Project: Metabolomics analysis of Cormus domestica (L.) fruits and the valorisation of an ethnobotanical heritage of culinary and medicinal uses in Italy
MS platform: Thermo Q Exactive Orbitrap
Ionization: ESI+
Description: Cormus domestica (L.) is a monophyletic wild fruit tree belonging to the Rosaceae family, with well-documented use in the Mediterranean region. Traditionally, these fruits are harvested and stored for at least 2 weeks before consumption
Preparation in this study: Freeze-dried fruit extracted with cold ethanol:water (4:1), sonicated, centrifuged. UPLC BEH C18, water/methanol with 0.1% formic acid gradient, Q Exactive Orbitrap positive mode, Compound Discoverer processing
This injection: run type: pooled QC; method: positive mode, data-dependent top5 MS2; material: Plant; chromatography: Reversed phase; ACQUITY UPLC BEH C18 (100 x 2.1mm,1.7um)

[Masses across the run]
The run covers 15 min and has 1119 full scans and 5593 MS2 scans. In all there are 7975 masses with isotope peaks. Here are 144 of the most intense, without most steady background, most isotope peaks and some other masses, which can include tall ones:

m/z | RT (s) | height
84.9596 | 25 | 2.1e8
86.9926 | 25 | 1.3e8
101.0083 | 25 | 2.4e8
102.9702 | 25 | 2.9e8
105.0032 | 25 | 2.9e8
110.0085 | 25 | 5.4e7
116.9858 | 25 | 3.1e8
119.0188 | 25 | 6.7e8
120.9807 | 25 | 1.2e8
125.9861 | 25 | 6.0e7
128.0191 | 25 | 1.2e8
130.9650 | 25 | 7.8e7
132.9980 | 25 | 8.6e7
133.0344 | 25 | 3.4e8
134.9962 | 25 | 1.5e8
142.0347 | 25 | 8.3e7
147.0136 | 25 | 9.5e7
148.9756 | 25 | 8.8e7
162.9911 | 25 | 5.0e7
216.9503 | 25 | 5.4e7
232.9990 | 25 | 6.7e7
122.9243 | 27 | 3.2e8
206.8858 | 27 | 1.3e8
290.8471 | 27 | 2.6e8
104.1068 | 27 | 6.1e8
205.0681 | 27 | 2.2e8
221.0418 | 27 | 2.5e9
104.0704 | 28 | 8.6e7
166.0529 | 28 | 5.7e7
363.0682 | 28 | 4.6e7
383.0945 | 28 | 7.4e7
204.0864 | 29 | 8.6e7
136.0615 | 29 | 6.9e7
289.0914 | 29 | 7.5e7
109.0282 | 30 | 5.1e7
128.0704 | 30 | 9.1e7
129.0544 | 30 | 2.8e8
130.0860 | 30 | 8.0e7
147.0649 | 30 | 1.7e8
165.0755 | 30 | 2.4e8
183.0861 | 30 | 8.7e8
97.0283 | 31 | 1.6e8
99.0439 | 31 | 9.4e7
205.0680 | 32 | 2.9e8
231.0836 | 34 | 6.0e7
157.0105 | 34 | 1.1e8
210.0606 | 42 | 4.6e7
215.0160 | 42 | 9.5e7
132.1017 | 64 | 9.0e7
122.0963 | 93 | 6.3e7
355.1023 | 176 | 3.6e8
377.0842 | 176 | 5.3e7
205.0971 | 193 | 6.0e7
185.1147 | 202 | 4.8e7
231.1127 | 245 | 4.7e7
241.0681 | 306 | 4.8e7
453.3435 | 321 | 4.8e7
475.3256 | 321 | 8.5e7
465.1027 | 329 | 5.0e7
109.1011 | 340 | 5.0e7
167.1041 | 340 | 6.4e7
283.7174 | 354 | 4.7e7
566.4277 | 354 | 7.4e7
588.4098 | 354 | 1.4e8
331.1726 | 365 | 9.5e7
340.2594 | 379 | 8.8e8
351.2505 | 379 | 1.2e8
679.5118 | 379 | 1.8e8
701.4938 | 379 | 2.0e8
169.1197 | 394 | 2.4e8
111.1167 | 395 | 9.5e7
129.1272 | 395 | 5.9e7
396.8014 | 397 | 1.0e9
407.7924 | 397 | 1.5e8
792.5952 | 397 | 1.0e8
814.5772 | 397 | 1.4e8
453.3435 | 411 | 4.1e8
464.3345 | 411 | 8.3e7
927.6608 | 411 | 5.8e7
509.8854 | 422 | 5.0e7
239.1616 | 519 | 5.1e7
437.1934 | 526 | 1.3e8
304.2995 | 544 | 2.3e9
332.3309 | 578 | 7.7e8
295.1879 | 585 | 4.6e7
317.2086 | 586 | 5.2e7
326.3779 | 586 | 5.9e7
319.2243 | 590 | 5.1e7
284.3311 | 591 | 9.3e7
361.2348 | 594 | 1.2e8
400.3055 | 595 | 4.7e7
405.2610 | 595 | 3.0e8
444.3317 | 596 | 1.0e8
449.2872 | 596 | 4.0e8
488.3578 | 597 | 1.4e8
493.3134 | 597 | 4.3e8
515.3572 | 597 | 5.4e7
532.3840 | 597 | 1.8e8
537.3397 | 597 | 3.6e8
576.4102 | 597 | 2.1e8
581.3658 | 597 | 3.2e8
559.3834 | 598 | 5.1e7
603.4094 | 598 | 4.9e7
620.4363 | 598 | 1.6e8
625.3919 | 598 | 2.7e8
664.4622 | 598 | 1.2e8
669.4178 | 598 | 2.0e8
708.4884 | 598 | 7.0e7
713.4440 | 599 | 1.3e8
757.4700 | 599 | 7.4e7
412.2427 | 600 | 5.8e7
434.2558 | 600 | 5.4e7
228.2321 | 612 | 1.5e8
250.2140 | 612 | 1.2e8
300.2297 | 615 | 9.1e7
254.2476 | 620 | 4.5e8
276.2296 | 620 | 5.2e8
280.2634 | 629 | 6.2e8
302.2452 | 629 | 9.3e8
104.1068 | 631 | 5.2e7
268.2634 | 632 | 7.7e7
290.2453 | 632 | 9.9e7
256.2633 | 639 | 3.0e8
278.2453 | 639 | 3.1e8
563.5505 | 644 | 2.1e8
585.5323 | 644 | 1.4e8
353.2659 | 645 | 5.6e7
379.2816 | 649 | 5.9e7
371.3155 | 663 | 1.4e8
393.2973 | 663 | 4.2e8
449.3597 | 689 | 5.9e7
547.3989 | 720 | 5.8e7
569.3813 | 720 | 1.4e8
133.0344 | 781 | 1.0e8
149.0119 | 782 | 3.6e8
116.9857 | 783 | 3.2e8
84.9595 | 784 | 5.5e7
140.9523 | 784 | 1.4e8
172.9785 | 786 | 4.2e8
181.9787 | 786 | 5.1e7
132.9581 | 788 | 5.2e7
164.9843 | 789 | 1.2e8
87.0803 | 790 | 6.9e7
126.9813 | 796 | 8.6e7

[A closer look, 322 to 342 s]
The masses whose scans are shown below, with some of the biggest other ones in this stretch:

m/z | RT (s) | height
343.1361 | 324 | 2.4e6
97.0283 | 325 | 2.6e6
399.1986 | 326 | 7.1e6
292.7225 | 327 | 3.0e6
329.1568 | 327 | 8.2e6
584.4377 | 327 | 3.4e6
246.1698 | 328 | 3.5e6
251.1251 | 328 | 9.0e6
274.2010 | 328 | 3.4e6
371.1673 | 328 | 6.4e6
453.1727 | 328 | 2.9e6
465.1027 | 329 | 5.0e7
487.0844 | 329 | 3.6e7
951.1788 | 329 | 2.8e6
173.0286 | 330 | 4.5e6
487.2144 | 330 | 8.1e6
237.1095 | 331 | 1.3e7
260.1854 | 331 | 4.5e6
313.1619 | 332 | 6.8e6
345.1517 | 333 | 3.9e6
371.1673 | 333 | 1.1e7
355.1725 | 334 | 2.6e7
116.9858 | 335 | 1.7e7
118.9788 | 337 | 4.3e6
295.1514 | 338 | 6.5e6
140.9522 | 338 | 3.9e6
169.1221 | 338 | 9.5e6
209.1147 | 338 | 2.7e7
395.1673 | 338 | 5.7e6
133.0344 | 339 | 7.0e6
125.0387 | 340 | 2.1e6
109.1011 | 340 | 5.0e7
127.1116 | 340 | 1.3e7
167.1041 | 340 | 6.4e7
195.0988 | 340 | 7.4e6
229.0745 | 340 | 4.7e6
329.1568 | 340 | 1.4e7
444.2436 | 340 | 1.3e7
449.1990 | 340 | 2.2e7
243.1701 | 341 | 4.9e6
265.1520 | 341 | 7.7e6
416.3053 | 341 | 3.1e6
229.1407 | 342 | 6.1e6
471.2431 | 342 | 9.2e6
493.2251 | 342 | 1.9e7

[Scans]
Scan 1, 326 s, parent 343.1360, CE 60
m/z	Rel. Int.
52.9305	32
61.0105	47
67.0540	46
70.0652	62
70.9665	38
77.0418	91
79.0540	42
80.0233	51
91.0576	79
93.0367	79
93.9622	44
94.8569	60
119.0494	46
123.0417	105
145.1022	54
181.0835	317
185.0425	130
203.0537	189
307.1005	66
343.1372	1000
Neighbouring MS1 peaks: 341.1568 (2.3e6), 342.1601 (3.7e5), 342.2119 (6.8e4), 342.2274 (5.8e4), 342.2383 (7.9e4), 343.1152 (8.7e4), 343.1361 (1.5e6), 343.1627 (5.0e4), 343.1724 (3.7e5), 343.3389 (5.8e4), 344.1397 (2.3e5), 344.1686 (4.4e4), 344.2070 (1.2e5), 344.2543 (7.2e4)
Precursor loses C6H10O5 to 181.0835. By mass alone: 79.0540 C6H7+, 70.0652 C4H8N+, 67.0540 C5H7+. Possible markers: 70.0652 (proline immonium).

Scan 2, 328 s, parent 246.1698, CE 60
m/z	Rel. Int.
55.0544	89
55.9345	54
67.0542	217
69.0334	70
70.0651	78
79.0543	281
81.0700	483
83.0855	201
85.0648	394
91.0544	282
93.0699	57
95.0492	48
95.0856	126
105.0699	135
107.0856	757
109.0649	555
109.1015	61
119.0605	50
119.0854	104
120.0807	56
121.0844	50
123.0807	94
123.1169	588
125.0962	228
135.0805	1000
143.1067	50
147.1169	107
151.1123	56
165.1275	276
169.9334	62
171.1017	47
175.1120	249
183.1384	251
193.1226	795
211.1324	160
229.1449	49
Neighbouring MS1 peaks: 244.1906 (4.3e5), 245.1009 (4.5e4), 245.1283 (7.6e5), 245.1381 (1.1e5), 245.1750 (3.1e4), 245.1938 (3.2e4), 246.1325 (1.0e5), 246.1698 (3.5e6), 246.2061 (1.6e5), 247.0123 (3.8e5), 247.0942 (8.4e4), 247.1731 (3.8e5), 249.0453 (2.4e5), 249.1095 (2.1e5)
Composition C12H24NO4+; not identified further.
Peaks:
- 55.0544 C4H7+
- 67.0542 C5H7+
- 69.0334 C4H5O+
- 79.0543 C6H7+
- 81.0700 C6H9+
- 83.0855 C6H11+
- 85.0648 C5H9O+
- 91.0544 C7H7+
- 93.0699 C7H9+
- 95.0492 C6H7O+
- 95.0856 C7H11+
- 105.0699 C8H9+
- 107.0856 C8H11+
- 109.0649 C7H9O+
- 109.1015 C8H13+
- 119.0854 C9H11+
- 123.0807 C8H11O+
- 123.1169 C9H15+
- 125.0962 C8H13O+
- 135.0805 C9H11O+
- 143.1067 C8H15O2+
- 147.1169 C11H15+
- 151.1123 C10H15O+
- 165.1275 C11H17O+
- 171.1017 C9H15O3+ (C3H9NO lost)
- 175.1120 C12H15O+
- 183.1384 C11H19O2+ (CH5NO2 lost)
- 193.1226 C12H17O2+ (2 H2O + NH3 lost)
- 211.1324 C12H19O3+ (H2O + NH3 lost)

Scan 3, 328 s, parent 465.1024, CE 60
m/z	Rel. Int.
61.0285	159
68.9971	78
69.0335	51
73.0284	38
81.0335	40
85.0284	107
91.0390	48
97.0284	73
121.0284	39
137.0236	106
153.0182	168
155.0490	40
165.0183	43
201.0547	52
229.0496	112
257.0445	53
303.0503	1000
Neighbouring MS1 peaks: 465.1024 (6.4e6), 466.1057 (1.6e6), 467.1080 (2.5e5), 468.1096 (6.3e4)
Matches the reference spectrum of Hyperoside. Formula C21H20O12, ion [M+H]+, structure OCC1OC(Oc2c(-c3ccc(O)c(O)c3)oc3cc(O)cc(O)c3c2=O)C(O)C(O)C1O. A positional isomer or stereoisomer could give the same spectrum.
Peaks:
- 61.0285 C2H5O2+
- 68.9971 C3HO2+
- 69.0335 C4H5O+
- 73.0284 C3H5O2+
- 81.0335 C5H5O+
- 85.0284 C4H5O2+
- 91.0390 C3H7O3+
- 97.0284 C5H5O2+
- 121.0284 C7H5O2+
- 137.0236 C7H5O3+
- 153.0182 C7H5O4+
- 155.0490 C11H7O+
- 165.0183 C8H5O4+
- 201.0547 C12H9O3+
- 229.0496 C13H9O4+
- 257.0445 C14H9O5+
- 303.0503 C15H11O7+

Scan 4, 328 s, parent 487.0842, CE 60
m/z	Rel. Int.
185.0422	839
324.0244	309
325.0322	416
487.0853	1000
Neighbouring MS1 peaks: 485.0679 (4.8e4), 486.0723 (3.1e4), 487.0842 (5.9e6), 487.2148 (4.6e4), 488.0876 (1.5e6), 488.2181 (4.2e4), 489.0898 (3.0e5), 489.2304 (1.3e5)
Comes out with scan 3, and together they fit one molecule, C21H20O12, as [M+H]+ there and [M+Na]+ here. So this ion is probably C21H20NaO12+.
Peaks:
- 185.0422 C6H10NaO5+
- 324.0244 C15H9NaO7+•
- 325.0322 C15H10NaO7+
- 487.0853 C21H20NaO12+ (precursor)

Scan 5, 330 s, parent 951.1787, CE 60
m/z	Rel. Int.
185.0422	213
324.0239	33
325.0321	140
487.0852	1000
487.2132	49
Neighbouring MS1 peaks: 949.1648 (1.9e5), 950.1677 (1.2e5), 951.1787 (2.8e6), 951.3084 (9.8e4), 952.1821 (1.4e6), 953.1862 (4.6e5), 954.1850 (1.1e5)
Comes out with scan 3, and together they fit one molecule, C21H20O12, as [M+H]+ there and [2M+Na]+ here. That would make the ion C42H40NaO24+.
Peaks:
- 185.0422 C6H10NaO5+
- 325.0321 C15H10NaO7+
- 487.0852 C21H20NaO12+
- 487.2132 C30H31O6+

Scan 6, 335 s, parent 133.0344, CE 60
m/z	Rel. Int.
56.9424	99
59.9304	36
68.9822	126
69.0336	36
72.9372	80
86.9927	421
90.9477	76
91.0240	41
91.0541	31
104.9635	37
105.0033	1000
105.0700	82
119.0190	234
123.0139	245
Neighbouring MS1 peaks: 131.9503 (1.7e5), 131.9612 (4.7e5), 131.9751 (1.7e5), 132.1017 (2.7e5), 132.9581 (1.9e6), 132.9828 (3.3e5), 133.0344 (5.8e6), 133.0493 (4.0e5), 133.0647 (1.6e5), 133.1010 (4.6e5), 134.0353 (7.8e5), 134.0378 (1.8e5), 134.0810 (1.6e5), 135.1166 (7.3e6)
Likely magnesium adduct ion: MgC3H9O4+.

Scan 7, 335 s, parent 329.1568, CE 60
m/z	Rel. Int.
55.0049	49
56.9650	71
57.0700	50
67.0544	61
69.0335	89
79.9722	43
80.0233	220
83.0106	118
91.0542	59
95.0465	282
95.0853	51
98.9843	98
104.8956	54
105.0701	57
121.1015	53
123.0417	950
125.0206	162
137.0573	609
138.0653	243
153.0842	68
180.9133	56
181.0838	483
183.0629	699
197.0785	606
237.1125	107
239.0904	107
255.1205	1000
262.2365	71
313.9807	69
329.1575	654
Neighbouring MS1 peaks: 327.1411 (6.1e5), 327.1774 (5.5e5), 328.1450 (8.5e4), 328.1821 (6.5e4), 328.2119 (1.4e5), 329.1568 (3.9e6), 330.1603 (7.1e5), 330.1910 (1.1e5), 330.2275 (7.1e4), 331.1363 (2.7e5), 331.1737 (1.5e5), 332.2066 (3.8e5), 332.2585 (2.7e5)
Ion C14H26NaO7+, likely [M+Na]+ of C14H26O7; structure open.
Peaks:
- 57.0700 C4H9+
- 67.0544 C5H7+
- 69.0335 C4H5O+
- 83.0106 C2H4NaO2+
- 91.0542 C7H7+
- 95.0465 C4H8NaO+
- 95.0853 C7H11+
- 105.0701 C8H9+
- 121.1015 C9H13+
- 123.0417 C5H8NaO2+
- 125.0206 C4H6NaO3+
- 137.0573 C6H10NaO2+
- 181.0838 C8H14NaO3+
- 183.0629 C7H12NaO4+
- 197.0785 C8H14NaO4+
- 237.1125 C13H17O4+
- 255.1205 C11H20NaO5+ (C3H6O2 lost)
- 329.1575 C14H26NaO7+ (precursor)

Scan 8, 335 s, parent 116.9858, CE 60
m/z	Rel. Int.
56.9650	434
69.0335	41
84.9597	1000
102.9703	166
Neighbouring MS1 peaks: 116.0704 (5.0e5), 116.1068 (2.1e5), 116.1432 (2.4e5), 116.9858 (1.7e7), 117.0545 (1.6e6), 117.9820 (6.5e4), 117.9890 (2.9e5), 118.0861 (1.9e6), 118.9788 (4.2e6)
Reads as inorganic or metal-containing ion.

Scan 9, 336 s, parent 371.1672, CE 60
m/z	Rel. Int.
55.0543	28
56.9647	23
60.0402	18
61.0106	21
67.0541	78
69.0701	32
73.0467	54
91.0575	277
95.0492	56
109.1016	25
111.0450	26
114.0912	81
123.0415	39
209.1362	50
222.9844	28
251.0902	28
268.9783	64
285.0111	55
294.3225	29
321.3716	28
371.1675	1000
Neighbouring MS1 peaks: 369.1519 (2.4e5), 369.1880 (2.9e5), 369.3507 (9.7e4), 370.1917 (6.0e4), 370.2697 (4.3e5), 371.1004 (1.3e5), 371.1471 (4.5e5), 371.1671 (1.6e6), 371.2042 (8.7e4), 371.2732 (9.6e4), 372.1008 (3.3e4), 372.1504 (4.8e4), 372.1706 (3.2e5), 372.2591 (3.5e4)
Composition C16H28NaO8+; not identified further. This scan alone may not settle the call.

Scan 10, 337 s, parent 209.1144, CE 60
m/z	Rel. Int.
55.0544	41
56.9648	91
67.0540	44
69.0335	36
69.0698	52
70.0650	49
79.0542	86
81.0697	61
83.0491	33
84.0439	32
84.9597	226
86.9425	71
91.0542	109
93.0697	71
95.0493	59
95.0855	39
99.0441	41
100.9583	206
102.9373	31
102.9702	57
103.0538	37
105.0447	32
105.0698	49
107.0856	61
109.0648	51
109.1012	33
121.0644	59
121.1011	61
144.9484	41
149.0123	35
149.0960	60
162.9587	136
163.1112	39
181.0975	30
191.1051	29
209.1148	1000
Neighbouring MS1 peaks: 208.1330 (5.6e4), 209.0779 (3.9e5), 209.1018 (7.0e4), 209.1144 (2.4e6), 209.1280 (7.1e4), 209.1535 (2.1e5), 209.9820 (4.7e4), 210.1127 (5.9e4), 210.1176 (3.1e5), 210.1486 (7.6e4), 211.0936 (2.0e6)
Precursor loses H2O to 191.1051. By mass alone: 109.1012 C8H13+, 99.0441 C5H7O2+, 95.0855 C7H11+, 83.0491 C5H7O+, 81.0697 C6H9+, 70.0650 C4H8N+, 69.0698 C5H9+, 69.0335 C4H5O+, 67.0540 C5H7+, 55.0544 C4H7+. Possible markers: 70.0650 (proline immonium).

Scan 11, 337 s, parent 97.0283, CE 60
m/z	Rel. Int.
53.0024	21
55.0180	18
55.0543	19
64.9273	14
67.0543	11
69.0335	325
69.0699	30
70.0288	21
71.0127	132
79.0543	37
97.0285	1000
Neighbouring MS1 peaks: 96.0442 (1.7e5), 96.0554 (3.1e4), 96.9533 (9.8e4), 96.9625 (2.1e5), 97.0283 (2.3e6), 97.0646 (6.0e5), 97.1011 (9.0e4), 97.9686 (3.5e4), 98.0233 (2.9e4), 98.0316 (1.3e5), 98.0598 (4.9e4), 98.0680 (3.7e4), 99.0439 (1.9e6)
Ion C5H5O2+, likely [M+H]+ of C5H4O2; structure open.
Structure candidates for C5H4O2 [M+H]+, most likely first:
- 0.12 4-Pyrone, O=c1ccocc1
- 0.05 2,5-dioxabicyclo[4.1.0]hepta-1(6),3-diene, C1=COC2=C(C2)O1
- 0.83 other
Peaks:
- 53.0024 C3HO+ (C2H4O lost)
- 55.0180 C3H3O+ (C2H2O lost)
- 69.0335 C4H5O+ (CO lost)
- 71.0127 C3H3O2+ (C2H2 lost)
- 97.0285 C5H5O2+ (precursor)

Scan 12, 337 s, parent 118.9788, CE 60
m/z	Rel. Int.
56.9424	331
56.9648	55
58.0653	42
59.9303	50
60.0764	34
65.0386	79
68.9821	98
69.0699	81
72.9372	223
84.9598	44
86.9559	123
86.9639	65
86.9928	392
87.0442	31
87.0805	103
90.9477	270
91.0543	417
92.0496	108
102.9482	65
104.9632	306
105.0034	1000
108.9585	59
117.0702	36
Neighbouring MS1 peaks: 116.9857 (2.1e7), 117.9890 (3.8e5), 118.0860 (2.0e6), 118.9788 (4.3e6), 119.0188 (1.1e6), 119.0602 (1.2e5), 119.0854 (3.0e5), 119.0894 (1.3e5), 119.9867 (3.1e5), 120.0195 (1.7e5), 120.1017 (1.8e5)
Precursor loses C2H4 to 90.9477, C2H6O to 72.9372.

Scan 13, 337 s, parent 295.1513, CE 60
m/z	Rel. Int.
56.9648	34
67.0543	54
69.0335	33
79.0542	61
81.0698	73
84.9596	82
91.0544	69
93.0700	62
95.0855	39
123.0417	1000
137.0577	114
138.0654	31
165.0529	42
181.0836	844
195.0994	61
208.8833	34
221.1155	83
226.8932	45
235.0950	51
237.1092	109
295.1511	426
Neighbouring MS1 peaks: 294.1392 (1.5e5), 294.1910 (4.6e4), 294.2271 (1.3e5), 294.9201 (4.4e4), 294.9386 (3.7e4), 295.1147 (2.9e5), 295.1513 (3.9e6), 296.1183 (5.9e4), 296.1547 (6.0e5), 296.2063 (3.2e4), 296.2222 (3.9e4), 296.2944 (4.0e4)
Ion formula probably C14H24NaO5+.
Peaks:
- 67.0543 C5H7+
- 79.0542 C6H7+
- 81.0698 C6H9+
- 91.0544 C7H7+
- 93.0700 C7H9+
- 123.0417 C5H8NaO2+
- 137.0577 C6H10NaO2+
- 165.0529 C7H10NaO3+
- 181.0836 C8H14NaO3+
- 195.0994 C9H16NaO3+
- 221.1155 C11H18NaO3+ (C3H6O2 lost)
- 235.0950 C11H16NaO4+ (C3H8O lost)
- 237.1092 C11H18NaO4+ (C3H6O lost)
- 295.1511 C14H24NaO5+ (precursor)

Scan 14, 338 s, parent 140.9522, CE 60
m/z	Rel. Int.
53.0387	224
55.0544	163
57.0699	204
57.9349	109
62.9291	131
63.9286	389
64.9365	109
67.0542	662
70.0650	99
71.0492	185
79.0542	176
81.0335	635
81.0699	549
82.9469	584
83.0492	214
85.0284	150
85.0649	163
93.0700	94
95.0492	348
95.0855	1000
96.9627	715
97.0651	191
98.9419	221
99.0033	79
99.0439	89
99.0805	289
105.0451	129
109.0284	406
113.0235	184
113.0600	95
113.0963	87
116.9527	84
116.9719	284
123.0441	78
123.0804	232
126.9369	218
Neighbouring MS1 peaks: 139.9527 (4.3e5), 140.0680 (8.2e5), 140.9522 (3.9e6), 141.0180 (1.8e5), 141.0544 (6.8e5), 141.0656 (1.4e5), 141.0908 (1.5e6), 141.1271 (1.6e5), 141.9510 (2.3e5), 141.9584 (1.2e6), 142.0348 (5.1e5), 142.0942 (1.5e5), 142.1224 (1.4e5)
Precursor loses C2H2O to 98.9419, CO2 to 96.9627.

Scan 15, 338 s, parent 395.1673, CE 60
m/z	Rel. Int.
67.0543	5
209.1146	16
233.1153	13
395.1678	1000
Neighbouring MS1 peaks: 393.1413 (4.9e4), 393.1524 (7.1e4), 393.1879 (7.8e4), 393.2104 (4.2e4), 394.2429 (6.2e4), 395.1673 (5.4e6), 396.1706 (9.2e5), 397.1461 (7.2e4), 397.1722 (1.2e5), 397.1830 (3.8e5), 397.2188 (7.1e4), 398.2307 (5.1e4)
Composition C18H28NaO8+; not identified further.
Peaks:
- 67.0543 C5H7+
- 209.1146 C10H18NaO3+
- 233.1153 C12H18NaO3+
- 395.1678 C18H28NaO8+ (precursor)

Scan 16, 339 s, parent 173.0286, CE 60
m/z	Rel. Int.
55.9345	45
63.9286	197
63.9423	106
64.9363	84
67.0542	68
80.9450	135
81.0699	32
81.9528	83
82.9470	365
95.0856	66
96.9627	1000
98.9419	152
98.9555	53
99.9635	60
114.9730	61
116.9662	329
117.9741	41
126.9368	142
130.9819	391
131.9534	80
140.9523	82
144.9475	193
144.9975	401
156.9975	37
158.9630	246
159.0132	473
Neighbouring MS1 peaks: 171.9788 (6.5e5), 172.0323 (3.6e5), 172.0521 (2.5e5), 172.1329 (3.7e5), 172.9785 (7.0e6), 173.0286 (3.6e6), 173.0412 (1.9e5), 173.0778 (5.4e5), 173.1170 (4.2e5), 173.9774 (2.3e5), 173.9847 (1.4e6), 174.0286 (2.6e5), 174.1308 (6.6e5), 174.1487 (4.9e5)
Reads as inorganic or metal-containing ion. The spectrum may be mixed.

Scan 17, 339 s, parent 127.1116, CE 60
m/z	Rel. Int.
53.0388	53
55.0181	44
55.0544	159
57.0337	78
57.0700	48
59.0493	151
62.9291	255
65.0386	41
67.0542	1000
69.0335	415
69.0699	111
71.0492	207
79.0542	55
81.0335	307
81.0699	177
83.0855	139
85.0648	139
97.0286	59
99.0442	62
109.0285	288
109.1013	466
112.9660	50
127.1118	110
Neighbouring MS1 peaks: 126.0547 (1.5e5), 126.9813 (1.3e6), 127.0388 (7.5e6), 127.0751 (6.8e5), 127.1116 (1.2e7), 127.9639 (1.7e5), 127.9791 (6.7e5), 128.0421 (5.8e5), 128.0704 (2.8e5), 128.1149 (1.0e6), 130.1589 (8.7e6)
Composition C8H15O+; not identified further.
Structure candidates, most likely first:
- 0.06 5-hydroxyoctan-2-one, CCCC(O)CCC(C)=O as [M+H-H2O]+
- 0.04 5-Octen-2-one, CCC=CCCC(C)=O as [M+H]+
- 0.90 other
Peaks:
- 53.0388 C4H5+ (C4H10O lost)
- 55.0181 C3H3O+ (C5H12 lost)
- 55.0544 C4H7+ (C4H8O lost)
- 57.0337 C3H5O+ (C5H10 lost)
- 57.0700 C4H9+ (C4H6O lost)
- 59.0493 C3H7O+ (C5H8 lost)
- 65.0386 C5H5+
- 67.0542 C5H7+ (C3H8O lost)
- 69.0335 C4H5O+ (C4H10 lost)
- 69.0699 C5H9+ (C3H6O lost)
- 71.0492 C4H7O+ (C4H8 lost)
- 79.0542 C6H7+
- 81.0699 C6H9+ (C2H6O lost)
- 83.0855 C6H11+ (C2H4O lost)
- 85.0648 C5H9O+ (C3H6 lost)
- 109.1013 C8H13+ (H2O lost)
- 127.1118 C8H15O+ (precursor)

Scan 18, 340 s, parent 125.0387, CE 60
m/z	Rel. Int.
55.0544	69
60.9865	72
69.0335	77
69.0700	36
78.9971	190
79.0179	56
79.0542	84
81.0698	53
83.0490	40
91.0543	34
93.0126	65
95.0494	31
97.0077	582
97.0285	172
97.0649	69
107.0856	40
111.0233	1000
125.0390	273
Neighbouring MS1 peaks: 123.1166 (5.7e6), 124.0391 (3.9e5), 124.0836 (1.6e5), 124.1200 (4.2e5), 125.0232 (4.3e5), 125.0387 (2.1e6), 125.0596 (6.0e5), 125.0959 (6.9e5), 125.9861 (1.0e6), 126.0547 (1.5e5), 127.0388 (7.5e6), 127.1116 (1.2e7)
Likely aluminium adduct ion: AlC2H10O4+.

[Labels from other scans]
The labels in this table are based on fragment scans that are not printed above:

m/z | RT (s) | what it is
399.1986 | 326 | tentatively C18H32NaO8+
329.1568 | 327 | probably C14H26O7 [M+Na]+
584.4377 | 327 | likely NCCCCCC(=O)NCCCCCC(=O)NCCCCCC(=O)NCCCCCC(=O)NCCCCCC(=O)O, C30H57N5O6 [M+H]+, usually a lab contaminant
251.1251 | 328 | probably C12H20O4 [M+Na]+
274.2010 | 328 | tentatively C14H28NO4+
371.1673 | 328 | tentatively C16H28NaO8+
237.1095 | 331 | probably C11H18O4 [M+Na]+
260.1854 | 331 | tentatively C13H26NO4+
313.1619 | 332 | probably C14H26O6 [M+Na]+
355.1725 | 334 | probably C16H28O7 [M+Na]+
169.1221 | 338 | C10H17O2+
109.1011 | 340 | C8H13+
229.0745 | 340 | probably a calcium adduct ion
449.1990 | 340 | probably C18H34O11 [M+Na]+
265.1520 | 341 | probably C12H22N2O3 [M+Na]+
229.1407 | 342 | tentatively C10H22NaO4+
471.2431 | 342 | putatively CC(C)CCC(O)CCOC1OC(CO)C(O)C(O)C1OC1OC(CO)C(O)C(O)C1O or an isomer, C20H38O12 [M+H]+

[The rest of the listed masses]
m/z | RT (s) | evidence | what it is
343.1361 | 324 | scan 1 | unknown
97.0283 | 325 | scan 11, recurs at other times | probably C5H4O2 [M+H]+ (perhaps background, or a peak's tail)
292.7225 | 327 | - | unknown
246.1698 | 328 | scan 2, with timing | probably [M+NH4]+ of the molecule that gives 251.1251 (C12H20O4)
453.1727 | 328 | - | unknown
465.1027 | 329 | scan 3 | putatively Hyperoside or an isomer, C21H20O12 [M+H]+
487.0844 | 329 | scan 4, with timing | probably [M+Na]+ of the molecule that gives 465.1027 (putatively Hyperoside or an isomer)
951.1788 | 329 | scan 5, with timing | probably [2M+Na]+ of the molecule that gives 465.1027 (putatively Hyperoside or an isomer)
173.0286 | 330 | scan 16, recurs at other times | probably an inorganic or metal-containing ion (perhaps background, or a peak's tail)
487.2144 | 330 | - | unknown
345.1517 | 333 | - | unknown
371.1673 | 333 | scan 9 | probably C16H28NaO8+
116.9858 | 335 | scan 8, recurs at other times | probably an inorganic or metal-containing ion (perhaps background, or a peak's tail)
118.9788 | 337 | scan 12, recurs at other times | unknown (perhaps background, or a peak's tail)
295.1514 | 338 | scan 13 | tentatively C14H24NaO5+
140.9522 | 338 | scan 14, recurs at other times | unknown (perhaps background, or a peak's tail)
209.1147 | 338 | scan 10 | unknown
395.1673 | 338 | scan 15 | C18H28NaO8+
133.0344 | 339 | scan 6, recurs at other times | probably a magnesium adduct ion (perhaps background, or a peak's tail)
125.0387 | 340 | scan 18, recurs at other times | probably an aluminium adduct ion (perhaps background, or a peak's tail)
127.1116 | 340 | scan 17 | C8H15O+
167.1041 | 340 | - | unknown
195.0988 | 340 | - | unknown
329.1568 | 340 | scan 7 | probably C14H26O7 [M+Na]+
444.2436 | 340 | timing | probably [M+NH4]+ of the molecule that gives 449.1990 (C18H34O11)
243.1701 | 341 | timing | probably [M+H]+ of the molecule that gives 265.1520 (C12H22N2O3)
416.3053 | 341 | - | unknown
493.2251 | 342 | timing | probably [M+Na]+ of the molecule that gives 471.2431 (C20H38O12)

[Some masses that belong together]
- At 328 s, 2 masses probably come from one molecule, C12H20O4: 251.1251 [M+Na]+ and 246.1698 [M+NH4]+.
- At 329 s, 3 masses probably come from one molecule, putatively Hyperoside or an isomer (C21H20O12): 465.1027 [M+H]+, 487.0844 [M+Na]+ and 951.1788 [2M+Na]+.
- At 340 s, 2 masses probably come from one molecule, C18H34O11: 449.1990 [M+Na]+ and 444.2436 [M+NH4]+.
- At 341 s, 2 masses probably come from one molecule, C12H22N2O3: 265.1520 [M+Na]+ and 243.1701 [M+H]+.
- At 342 s, 2 masses probably come from one molecule, putatively CC(C)CCC(O)CCOC1OC(CO)C(O)C(O)C1OC1OC(CO)C(O)C(O)C1O or an isomer (C20H38O12): 471.2431 [M+H]+ and 493.2251 [M+Na]+.